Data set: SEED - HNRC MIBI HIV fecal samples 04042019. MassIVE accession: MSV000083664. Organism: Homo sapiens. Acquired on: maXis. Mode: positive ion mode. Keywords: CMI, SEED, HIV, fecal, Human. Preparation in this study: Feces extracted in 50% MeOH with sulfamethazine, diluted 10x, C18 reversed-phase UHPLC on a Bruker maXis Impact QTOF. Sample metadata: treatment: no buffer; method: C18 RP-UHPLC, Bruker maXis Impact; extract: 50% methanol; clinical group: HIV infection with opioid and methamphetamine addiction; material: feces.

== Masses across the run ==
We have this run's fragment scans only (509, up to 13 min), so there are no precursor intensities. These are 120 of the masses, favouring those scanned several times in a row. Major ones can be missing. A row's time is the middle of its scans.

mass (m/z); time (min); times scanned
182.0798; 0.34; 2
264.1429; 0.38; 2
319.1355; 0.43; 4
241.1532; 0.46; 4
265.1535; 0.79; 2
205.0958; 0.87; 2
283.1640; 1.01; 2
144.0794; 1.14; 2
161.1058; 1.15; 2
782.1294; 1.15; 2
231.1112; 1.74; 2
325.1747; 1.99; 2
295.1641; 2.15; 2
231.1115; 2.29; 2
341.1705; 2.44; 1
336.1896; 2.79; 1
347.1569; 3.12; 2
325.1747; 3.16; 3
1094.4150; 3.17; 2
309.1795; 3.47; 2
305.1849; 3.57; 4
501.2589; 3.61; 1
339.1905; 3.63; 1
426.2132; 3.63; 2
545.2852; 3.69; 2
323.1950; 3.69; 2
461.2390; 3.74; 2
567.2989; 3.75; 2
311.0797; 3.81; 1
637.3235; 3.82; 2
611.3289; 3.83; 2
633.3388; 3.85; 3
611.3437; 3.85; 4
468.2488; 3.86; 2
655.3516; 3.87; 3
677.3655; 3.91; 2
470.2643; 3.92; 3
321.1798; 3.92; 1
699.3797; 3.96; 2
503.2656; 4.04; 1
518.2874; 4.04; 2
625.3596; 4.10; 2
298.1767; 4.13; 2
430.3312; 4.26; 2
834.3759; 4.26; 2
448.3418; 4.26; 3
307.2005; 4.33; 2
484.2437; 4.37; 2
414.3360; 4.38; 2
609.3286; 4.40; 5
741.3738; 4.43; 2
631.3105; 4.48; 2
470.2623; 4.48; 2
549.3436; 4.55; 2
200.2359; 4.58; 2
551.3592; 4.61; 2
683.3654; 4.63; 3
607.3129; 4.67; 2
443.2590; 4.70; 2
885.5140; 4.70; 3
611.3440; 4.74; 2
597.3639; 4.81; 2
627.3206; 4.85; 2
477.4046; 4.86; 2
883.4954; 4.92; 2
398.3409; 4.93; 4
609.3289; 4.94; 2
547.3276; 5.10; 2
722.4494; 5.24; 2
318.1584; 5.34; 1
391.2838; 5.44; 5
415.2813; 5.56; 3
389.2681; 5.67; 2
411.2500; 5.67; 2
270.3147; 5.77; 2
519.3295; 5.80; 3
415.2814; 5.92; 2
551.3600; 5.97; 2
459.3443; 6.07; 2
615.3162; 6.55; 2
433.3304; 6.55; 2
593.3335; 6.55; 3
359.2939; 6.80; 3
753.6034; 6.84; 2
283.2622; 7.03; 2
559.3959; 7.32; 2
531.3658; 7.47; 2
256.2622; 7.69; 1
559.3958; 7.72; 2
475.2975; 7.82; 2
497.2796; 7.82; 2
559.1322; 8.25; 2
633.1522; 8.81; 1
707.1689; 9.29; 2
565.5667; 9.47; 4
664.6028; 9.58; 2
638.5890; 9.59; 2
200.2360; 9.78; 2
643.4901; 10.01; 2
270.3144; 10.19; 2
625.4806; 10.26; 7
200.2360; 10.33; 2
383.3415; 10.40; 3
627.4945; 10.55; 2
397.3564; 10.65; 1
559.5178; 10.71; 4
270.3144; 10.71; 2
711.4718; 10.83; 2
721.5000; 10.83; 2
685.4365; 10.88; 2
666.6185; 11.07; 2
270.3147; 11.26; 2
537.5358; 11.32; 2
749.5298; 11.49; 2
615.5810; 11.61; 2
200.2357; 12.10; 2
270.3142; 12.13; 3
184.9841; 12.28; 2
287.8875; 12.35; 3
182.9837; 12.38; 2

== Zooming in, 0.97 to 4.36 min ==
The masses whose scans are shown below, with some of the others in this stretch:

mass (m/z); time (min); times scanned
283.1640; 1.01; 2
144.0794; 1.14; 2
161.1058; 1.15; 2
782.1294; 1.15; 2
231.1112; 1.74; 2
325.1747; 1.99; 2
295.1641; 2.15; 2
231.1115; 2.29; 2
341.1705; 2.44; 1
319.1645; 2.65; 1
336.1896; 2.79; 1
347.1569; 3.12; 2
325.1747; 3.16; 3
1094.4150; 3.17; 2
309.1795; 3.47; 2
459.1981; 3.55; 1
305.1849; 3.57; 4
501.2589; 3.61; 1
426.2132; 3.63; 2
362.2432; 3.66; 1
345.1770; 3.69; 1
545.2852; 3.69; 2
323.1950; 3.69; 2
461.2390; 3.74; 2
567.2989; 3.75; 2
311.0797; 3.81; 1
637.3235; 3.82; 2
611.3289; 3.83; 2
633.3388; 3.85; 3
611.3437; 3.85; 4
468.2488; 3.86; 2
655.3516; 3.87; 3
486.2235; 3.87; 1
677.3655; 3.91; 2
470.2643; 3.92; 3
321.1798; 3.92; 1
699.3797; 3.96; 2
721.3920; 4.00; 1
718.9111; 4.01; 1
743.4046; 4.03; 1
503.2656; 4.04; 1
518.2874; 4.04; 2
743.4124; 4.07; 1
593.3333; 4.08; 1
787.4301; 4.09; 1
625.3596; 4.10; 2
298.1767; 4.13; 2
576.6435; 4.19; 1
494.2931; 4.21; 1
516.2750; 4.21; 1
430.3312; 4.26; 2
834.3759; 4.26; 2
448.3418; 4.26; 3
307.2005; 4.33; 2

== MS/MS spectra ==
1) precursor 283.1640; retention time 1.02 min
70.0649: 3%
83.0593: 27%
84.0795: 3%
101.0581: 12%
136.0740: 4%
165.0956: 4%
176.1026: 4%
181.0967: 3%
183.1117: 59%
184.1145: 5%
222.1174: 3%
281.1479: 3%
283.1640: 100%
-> Tentative composition C14H23N2O4+. (p = 0.62).
Structure candidates for C14H23N2O4 [M]+, most likely first: 0.16 Cc1n(CCCCC(=O)O)cc[n+]1CCCCC(=O)O (in silico) | 0.84 other

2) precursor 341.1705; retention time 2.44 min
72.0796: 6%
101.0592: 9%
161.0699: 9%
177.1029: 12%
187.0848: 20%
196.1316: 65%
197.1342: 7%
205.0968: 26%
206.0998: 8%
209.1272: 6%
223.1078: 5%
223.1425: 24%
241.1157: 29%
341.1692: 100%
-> Likely formula C16H24N2O6 ([M+H]+, ion C16H25N2O6+). A better scan would help confirm this. (p = 0.83)

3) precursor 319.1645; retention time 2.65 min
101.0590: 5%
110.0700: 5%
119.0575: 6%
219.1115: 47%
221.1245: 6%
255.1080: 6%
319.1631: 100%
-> Tentative composition C17H23N2O4+. A better scan would help confirm this. (p = 0.72)

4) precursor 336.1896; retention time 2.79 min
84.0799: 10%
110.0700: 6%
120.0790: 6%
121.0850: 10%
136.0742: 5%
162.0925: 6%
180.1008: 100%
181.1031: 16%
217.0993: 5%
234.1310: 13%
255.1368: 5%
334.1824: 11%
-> Likely formula C17H25N3O4 ([M+H]+, ion C17H26N3O4+). A better scan would help confirm this. (p = 0.88).
Structure candidates for C17H25N3O4 [M+H]+, most likely first: 0.12 Gly-Leu-Phe, CC(C)CC(NC(=O)CN)C(=O)NC(Cc1ccccc1)C(=O)O | 0.05 Ala-Val-Phe, CC(N)C(=O)NC(C(=O)NC(Cc1ccccc1)C(=O)O)C(C)C | 0.05 Val-Ala-Phe, CC(NC(=O)C(N)C(C)C)C(=O)NC(Cc1ccccc1)C(=O)O | 0.03 Leu-Gly-Phe, CC(C)CC(N)C(=O)NCC(=O)NC(Cc1ccccc1)C(=O)O | 0.75 other

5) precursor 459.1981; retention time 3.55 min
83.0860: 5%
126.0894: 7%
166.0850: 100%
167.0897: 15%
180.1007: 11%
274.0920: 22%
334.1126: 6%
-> Not annotated.

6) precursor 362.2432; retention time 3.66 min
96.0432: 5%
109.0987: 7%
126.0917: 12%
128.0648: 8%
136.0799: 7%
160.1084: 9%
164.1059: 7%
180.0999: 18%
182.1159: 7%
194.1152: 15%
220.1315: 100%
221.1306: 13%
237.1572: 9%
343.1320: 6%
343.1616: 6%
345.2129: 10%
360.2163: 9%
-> Likely formula C20H31N3O3 ([M+H]+, ion C20H32N3O3+). A better scan would help confirm this. (p = 0.72)

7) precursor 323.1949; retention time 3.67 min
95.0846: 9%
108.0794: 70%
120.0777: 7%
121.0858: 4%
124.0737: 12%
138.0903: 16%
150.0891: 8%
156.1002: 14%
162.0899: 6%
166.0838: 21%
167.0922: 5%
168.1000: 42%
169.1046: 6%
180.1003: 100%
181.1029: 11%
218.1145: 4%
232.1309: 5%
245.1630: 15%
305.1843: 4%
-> Tentative composition C17H27N2O4+. (p = 0.64)

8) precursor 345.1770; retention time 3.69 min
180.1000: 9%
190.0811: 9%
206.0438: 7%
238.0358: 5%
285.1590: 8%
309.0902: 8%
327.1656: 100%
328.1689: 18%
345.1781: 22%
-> Losses from the precursor: H2O to 327.1656. Ranked ion formulas (unconfirmed): C17H26N2NaO4+ 0.12.

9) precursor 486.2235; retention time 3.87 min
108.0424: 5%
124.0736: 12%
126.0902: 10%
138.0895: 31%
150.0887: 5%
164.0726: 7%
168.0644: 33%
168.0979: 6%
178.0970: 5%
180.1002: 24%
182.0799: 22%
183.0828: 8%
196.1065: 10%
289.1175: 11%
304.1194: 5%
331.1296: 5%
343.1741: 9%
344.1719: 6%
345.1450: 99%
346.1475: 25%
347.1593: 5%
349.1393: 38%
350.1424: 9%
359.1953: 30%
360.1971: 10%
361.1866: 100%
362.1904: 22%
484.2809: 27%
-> Ranked ion formulas (unconfirmed): C23H37NO8P+ 0.17.

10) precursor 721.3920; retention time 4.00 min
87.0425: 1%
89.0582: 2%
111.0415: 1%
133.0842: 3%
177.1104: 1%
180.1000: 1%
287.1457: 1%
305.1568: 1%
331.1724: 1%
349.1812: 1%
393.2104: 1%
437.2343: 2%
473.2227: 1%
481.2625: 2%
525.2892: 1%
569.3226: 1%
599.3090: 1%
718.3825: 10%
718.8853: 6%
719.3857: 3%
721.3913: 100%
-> Tentative composition C43H53N4O6+. A better scan would help confirm this.

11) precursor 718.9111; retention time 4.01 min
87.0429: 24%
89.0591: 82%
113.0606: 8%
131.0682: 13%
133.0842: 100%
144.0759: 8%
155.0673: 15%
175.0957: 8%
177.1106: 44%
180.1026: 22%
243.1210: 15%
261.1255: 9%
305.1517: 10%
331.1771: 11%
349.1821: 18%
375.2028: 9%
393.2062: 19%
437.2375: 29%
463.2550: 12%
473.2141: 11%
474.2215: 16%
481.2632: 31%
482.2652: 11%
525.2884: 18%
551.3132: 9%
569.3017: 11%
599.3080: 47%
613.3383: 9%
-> Fragments with one fitting formula: 89.0591 C4H9O2+, 87.0429 C4H7O2+. Often a marker: 89.0591 (polyethylene glycol unit); isomers are possible.

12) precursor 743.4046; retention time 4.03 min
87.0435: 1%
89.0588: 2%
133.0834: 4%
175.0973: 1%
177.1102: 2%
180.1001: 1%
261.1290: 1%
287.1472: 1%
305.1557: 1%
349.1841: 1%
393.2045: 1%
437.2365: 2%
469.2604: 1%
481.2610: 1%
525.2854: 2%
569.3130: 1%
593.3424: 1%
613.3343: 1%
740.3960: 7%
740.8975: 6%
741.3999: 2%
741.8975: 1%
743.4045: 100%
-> Fragments with one fitting formula: 89.0588 C4H9O2+, 87.0435 C4H7O2+. Often a marker: 89.0588 (polyethylene glycol unit); isomers are possible.

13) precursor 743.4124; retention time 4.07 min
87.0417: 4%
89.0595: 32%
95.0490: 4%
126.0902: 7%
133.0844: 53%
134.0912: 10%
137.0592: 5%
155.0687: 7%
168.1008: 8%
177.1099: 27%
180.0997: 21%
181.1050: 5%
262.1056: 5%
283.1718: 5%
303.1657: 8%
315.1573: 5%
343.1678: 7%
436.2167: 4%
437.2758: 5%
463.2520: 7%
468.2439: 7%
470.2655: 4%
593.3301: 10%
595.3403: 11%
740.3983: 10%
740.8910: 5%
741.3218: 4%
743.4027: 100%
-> Fragments with one fitting formula: 89.0595 C4H9O2+, 87.0417 C4H7O2+. Often a marker: 89.0595 (polyethylene glycol unit); isomers are possible.

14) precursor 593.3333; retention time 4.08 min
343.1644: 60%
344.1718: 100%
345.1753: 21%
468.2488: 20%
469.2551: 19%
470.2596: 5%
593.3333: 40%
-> Likely formula C33H44N4O6 ([M+H]+, ion C33H45N4O6+). (p = 0.73).
Structure candidates for C33H44N4O6 [M+H]+, most likely first: 0.16 CCC1=C(C)C(Cc2[nH]c(C=C3N=C(CC4NC(=O)C(C)C4CC)C(C)=C3CCC(=O)O)c(CCC(=O)O)c2C)NC1=O (in silico) | 0.84 other

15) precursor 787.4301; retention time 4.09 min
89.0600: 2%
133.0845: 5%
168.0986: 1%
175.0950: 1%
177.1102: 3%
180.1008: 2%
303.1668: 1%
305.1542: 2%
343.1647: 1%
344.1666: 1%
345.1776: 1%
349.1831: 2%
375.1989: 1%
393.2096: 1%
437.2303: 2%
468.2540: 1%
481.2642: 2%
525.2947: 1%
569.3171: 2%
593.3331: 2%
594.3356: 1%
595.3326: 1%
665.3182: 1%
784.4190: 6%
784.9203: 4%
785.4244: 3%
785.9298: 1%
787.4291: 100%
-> Fragments with one fitting formula: 89.0600 C4H9O2+. Often a marker: 89.0600 (polyethylene glycol unit); isomers are possible.

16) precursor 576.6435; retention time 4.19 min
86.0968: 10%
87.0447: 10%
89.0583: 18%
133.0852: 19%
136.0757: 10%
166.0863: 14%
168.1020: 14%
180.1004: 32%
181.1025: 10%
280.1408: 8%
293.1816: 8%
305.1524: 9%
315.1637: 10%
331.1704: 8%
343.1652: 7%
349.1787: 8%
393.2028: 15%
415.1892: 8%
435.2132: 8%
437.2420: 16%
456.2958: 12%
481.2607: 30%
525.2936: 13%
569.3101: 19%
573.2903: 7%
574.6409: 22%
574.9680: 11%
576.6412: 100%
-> Fragments with one fitting formula: 89.0583 C4H9O2+, 87.0447 C4H7O2+, 86.0968 C5H12N+. Often a marker: 89.0583 (polyethylene glycol unit), 86.0968 (leucine or isoleucine immonium); isomers are possible.

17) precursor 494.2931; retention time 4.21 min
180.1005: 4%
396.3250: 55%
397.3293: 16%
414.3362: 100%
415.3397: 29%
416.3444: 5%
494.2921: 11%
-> Losses from the precursor: SO3 to 414.3362. Likely formula C27H43NO5S ([M+H]+, ion C27H44NO5S+). (p = 0.81)

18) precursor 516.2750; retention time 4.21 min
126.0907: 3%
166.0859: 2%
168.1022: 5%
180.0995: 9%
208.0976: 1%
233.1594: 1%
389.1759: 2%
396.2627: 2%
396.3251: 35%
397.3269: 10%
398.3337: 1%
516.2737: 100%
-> Appears at about the same time as scan 17, and the two masses fit one molecule, C27H43NO5S, as [M+H]+ there and [M+Na]+ here. The ion is then C27H43NNaO5S+.

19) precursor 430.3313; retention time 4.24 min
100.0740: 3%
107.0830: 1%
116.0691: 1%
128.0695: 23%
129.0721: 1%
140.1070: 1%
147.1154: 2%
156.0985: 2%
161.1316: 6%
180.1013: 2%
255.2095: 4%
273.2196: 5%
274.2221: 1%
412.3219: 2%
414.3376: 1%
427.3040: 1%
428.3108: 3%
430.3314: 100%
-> Likely formula C27H43NO3 ([M+H]+, ion C27H44NO3+). (p = 0.85)

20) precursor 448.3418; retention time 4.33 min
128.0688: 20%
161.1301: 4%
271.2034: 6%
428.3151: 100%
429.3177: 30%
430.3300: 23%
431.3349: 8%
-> Losses from the precursor: H2O to 430.3300. Tentative composition C27H46NO4+. A better scan would help confirm this.

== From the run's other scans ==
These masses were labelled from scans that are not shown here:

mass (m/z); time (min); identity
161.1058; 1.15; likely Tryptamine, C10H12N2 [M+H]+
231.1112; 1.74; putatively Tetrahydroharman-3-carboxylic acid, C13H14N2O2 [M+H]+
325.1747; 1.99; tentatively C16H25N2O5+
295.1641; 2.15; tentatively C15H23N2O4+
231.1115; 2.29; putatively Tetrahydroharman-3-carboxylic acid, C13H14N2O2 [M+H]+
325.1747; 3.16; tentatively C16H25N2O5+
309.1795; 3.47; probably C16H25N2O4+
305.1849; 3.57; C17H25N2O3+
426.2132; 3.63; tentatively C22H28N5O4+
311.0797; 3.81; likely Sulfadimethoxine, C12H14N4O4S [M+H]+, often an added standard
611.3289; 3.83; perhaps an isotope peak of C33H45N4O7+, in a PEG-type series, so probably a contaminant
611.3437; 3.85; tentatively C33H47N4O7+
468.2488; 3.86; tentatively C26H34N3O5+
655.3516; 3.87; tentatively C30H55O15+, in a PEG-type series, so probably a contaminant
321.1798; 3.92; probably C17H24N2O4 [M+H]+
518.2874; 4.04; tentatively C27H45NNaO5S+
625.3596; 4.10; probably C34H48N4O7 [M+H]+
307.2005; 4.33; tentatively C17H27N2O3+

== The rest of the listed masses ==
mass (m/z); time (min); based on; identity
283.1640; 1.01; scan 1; tentatively C14H23N2O4+
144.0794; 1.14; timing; probably [M+H-NH3]+ of the molecule that gives 161.1058 (likely Tryptamine)
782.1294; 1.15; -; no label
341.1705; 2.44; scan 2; probably C16H24N2O6 [M+H]+
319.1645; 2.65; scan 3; tentatively C17H23N2O4+
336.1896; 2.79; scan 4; probably C17H25N3O4 [M+H]+
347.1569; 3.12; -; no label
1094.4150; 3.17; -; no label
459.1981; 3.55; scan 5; no label
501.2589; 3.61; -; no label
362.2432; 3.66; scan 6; probably C20H31N3O3 [M+H]+
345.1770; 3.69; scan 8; no label
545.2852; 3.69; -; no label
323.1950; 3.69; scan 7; tentatively C17H27N2O4+
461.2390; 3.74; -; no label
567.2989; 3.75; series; likely an ethoxylated polymer, one of a series 44.026 Da apart in neutral mass
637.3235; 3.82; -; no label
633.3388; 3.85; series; likely an ethoxylated polymer, one of a series 44.026 Da apart in neutral mass
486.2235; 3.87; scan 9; no label
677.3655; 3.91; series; likely an ethoxylated polymer, one of a series 44.026 Da apart in neutral mass
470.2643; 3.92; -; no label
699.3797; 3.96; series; likely an ethoxylated polymer, one of a series 44.026 Da apart in neutral mass
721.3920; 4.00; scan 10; tentatively C43H53N4O6+
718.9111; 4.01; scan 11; no label
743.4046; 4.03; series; likely an ethoxylated polymer, one of a series 44.026 Da apart in neutral mass
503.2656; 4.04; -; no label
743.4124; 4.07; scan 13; no label
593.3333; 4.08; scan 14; probably C33H44N4O6 [M+H]+
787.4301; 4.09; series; likely an ethoxylated polymer, one of a series 44.026 Da apart in neutral mass
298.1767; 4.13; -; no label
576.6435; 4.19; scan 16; no label
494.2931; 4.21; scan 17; probably C27H43NO5S [M+H]+
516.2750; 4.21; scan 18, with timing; probably [M+Na]+ of the molecule that gives 494.2931 (C27H43NO5S)
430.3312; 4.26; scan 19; probably C27H43NO3 [M+H]+
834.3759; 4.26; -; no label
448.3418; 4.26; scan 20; tentatively C27H46NO4+

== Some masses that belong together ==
- At 1.15 min, 2 masses probably come from one molecule, likely Tryptamine (C10H12N2): 161.1058 [M+H]+ and 144.0794 [M+H-NH3]+.
- At 4.21 min, 2 masses probably come from one molecule, C27H43NO5S: 494.2931 [M+H]+ and 516.2750 [M+Na]+.